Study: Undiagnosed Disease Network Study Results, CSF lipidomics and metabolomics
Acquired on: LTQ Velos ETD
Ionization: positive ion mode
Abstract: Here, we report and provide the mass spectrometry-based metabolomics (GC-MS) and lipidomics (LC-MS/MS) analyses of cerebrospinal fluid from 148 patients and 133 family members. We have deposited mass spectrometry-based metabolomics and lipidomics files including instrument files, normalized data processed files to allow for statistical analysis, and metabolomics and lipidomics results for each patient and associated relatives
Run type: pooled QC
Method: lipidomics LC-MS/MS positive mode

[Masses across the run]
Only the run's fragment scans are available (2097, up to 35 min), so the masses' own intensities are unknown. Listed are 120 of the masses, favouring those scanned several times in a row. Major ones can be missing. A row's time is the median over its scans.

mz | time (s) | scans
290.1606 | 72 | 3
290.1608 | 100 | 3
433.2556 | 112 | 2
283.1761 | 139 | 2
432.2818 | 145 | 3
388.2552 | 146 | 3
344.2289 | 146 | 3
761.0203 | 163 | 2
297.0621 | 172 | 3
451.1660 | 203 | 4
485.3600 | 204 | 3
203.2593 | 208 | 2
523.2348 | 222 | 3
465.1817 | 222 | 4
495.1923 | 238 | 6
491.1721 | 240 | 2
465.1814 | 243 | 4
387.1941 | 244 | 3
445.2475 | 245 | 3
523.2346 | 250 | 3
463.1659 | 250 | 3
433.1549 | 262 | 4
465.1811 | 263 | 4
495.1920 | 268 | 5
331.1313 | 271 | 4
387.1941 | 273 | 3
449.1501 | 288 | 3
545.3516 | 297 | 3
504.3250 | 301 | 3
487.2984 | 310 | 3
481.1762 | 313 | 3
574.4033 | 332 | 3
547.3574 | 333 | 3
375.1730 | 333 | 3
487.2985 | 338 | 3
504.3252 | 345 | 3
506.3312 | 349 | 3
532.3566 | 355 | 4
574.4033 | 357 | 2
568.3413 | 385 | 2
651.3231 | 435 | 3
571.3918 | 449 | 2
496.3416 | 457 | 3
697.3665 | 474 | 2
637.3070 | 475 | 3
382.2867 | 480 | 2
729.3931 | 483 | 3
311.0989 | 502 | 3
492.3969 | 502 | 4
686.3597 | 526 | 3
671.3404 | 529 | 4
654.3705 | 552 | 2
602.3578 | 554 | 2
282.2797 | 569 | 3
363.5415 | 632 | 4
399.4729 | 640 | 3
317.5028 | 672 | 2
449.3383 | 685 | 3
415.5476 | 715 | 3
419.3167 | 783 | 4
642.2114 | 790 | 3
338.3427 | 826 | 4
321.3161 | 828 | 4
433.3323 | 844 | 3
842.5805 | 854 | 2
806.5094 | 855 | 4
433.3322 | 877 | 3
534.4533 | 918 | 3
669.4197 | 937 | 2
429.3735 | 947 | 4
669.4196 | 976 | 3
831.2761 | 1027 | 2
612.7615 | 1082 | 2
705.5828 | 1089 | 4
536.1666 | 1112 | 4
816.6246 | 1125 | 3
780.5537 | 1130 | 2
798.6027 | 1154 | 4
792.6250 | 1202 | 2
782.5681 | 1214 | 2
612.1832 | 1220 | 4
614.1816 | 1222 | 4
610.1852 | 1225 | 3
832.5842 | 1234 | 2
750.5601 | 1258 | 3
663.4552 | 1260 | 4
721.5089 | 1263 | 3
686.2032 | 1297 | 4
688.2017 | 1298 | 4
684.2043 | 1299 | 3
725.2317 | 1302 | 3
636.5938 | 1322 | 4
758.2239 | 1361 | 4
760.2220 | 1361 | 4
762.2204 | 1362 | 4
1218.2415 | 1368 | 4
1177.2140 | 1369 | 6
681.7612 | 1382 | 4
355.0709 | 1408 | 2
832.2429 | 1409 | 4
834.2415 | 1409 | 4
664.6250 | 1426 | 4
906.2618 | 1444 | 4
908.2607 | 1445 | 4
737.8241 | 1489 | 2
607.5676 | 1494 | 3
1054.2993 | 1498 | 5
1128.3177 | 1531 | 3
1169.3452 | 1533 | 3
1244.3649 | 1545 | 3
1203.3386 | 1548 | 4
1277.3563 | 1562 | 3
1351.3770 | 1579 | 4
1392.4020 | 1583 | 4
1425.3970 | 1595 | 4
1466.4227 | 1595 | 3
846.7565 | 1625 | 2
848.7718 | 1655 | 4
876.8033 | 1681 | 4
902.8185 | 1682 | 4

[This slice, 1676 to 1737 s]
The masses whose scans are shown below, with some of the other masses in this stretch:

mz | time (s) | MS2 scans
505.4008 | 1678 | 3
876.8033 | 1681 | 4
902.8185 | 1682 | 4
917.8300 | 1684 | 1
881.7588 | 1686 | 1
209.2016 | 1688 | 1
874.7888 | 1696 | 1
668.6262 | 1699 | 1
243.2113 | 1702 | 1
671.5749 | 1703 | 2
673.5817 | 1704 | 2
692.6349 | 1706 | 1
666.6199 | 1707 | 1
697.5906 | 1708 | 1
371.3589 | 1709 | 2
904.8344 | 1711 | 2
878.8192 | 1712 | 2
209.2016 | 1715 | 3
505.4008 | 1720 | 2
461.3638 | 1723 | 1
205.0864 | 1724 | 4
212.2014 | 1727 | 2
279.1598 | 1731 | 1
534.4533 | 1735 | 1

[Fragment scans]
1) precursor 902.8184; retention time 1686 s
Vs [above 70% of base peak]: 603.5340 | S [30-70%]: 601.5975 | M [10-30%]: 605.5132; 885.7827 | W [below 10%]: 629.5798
Composition C57H108NO6+; not identified further.

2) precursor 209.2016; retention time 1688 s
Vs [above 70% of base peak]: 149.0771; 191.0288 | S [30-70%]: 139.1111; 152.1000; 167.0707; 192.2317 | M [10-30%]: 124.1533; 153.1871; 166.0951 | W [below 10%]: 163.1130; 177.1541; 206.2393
Composition C13H25N2+; not identified further. This scan alone may not settle the call.

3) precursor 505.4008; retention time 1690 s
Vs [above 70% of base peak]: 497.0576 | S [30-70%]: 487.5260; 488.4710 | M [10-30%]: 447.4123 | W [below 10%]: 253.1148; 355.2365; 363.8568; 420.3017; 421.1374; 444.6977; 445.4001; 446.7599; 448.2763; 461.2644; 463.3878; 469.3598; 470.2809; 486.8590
Tentative composition C30H53N2O4+. This scan alone may not settle the call.

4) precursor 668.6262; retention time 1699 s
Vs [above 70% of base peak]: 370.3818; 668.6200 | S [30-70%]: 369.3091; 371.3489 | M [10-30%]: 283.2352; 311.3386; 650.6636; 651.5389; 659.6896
Tentative composition C45H80NO2+. What was isolated is the M+2 isotope of that ion.

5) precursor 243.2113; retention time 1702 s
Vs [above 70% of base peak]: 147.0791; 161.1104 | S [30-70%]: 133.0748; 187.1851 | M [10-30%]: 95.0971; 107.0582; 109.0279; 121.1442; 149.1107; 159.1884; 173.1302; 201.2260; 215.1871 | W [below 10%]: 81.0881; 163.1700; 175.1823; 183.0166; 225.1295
Composition C18H27+; not identified further. This scan alone may not settle the call. Much of the strong signal is not assigned to this ion.

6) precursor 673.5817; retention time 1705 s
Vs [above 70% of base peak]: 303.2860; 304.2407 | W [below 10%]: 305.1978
Composition C45H76NaO2+; not identified further. What was isolated is the M+2 isotope of that ion.

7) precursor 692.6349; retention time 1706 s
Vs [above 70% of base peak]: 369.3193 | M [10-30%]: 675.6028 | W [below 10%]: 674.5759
Tentative composition C47H82NO2+. Much of the strong signal is not assigned to this ion.

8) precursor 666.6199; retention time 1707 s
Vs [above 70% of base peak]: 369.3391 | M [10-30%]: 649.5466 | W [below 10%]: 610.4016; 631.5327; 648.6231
Tentative composition C45H80NO2+. This scan alone may not settle the call.

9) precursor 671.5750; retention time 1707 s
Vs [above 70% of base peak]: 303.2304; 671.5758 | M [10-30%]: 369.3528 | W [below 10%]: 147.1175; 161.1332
Tentative: CE 18:2 (C45H76O2, [M+Na]+). Compound class: cholesteryl ester.
Peak formulas, by exact mass:
  161.1332 C12H17+
  303.2304 C18H32NaO2+
  369.3528 C27H45+
  671.5758 precursor

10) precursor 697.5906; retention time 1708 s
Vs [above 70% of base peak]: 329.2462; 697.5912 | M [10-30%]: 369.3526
Ion C47H78NaO2+, likely [M+Na]+ of C47H78O2; structure open. (p = 0.95). Class: Steroids and steroid derivatives.
Peak formulas, by exact mass:
  329.2462 C20H34NaO2+
  369.3526 C27H45+
  697.5912 precursor

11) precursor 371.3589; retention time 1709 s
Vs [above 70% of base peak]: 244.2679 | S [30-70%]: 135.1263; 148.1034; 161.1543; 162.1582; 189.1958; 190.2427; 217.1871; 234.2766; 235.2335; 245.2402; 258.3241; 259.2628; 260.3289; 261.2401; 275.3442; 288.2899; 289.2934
By mass alone: 161.1543 C9H21O2+. Formula: undetermined. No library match.

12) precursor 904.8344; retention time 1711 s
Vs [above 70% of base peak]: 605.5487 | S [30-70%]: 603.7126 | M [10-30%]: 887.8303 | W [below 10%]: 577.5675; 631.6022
Tentative composition C57H110NO6+.

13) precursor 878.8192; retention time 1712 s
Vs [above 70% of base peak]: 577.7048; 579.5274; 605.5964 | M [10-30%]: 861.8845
Composition C55H108NO6+; not identified further.

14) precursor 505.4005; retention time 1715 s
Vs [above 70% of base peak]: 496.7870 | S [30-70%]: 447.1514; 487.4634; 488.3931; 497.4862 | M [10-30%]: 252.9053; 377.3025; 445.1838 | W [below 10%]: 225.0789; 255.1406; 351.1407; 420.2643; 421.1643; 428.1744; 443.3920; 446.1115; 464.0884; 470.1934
Tentative composition C30H53N2O4+. This scan alone may not settle the call.

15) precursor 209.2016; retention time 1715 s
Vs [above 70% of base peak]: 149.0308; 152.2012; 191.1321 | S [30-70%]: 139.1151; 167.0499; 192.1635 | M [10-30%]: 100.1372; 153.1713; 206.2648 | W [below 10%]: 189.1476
Composition C13H25N2+; not identified further. This scan alone may not settle the call.

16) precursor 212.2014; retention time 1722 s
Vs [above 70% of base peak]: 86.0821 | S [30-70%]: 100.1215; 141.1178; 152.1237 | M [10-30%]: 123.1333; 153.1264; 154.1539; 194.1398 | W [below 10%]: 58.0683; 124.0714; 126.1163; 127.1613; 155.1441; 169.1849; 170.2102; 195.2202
Tentative composition C13H26NO+. This scan alone may not settle the call. Much of the strong signal is not assigned to this ion.

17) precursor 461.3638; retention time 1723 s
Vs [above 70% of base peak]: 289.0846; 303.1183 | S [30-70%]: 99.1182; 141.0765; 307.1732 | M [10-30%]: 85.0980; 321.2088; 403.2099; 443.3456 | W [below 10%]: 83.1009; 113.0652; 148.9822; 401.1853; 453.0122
Tentative composition C29H49O4+. This scan alone may not settle the call. Much of the strong signal is not assigned to this ion.

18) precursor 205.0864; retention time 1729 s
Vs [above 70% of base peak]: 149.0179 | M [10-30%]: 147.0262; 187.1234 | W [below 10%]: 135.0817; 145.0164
Composition C12H13O3+; not identified further. This scan alone may not settle the call. Much of the strong signal is not assigned to this ion.

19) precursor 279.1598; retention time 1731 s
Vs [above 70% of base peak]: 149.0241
Ion C16H23O4+, likely [M+H]+ of C16H22O4; structure open. (p = 0.73). Class: Benzene and substituted derivatives. This scan alone may not settle the call.
Chance of each structure for C16H22O4 [M+H]+:
  Dibutyl phthalate, CCCCOC(=O)c1ccccc1C(=O)OCCCC, p=27%
  Diisobutyl phthalate, CC(C)COC(=O)c1ccccc1C(=O)OCC(C)C, p=5%
  Octyl hydrogen phthalate, CCCCCCCCOC(=O)c1ccccc1C(=O)O, p=5%
  not listed, p=63%
Peak formulas, by exact mass:
  149.0241 C8H5O3+

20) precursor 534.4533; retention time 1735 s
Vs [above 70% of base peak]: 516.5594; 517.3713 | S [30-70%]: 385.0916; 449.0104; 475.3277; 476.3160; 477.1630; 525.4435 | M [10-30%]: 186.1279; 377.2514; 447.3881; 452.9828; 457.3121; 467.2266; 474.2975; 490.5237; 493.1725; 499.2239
Tentative composition C33H60NO4+. This scan alone may not settle the call.

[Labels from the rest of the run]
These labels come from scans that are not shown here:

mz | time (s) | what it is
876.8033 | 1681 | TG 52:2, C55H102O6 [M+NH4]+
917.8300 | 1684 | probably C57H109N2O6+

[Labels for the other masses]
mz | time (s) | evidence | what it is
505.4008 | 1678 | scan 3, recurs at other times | tentatively C30H53N2O4+ (perhaps background, or a peak's tail)
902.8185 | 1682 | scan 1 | probably C57H108NO6+
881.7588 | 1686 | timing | probably [M+Na]+ of the molecule that gives 876.8033 (TG 52:2)
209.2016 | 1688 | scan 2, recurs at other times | probably C13H25N2+ (perhaps background, or a peak's tail)
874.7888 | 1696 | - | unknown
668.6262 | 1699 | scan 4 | perhaps an isotope peak of C45H80NO2+
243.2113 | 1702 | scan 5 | probably C18H27+ (the spectrum may be mixed)
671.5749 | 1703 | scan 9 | tentatively CE 18:2 or an isomer, C45H76O2 [M+Na]+
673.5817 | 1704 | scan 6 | perhaps an isotope peak of C45H76NaO2+
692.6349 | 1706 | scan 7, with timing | probably [M+NH4]+ of the molecule that gives 697.5906 (C47H78O2)
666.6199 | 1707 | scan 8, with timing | probably [M+NH4]+ of the molecule that gives 671.5749 (tentatively CE 18:2 or an isomer)
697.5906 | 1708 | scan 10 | probably C47H78O2 [M+Na]+
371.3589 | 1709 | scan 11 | unknown
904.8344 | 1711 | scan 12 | tentatively C57H110NO6+
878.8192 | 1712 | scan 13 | probably C55H108NO6+
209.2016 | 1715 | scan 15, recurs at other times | probably C13H25N2+ (perhaps background, or a peak's tail)
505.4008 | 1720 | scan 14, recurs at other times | tentatively C30H53N2O4+ (perhaps background, or a peak's tail)
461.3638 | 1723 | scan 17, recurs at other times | tentatively C29H49O4+ (the spectrum may be mixed) (perhaps background, or a peak's tail)
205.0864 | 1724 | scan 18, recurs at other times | probably C12H13O3+ (the spectrum may be mixed) (perhaps background, or a peak's tail)
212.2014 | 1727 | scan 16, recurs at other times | tentatively C13H26NO+ (the spectrum may be mixed) (perhaps background, or a peak's tail)
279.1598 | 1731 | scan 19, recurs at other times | probably C16H22O4 [M+H]+ (perhaps background, or a peak's tail)
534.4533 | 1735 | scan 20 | tentatively C33H60NO4+

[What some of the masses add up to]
- At 1681 s, 2 masses probably come from one molecule, TG 52:2 (C55H102O6): 876.8033 [M+NH4]+ and 881.7588 [M+Na]+.
- At 1703 s, 2 masses probably come from one molecule, tentatively CE 18:2 or an isomer (C45H76O2): 671.5749 [M+Na]+ and 666.6199 [M+NH4]+.
- At 1708 s, 2 masses probably come from one molecule, C47H78O2: 697.5906 [M+Na]+ and 692.6349 [M+NH4]+.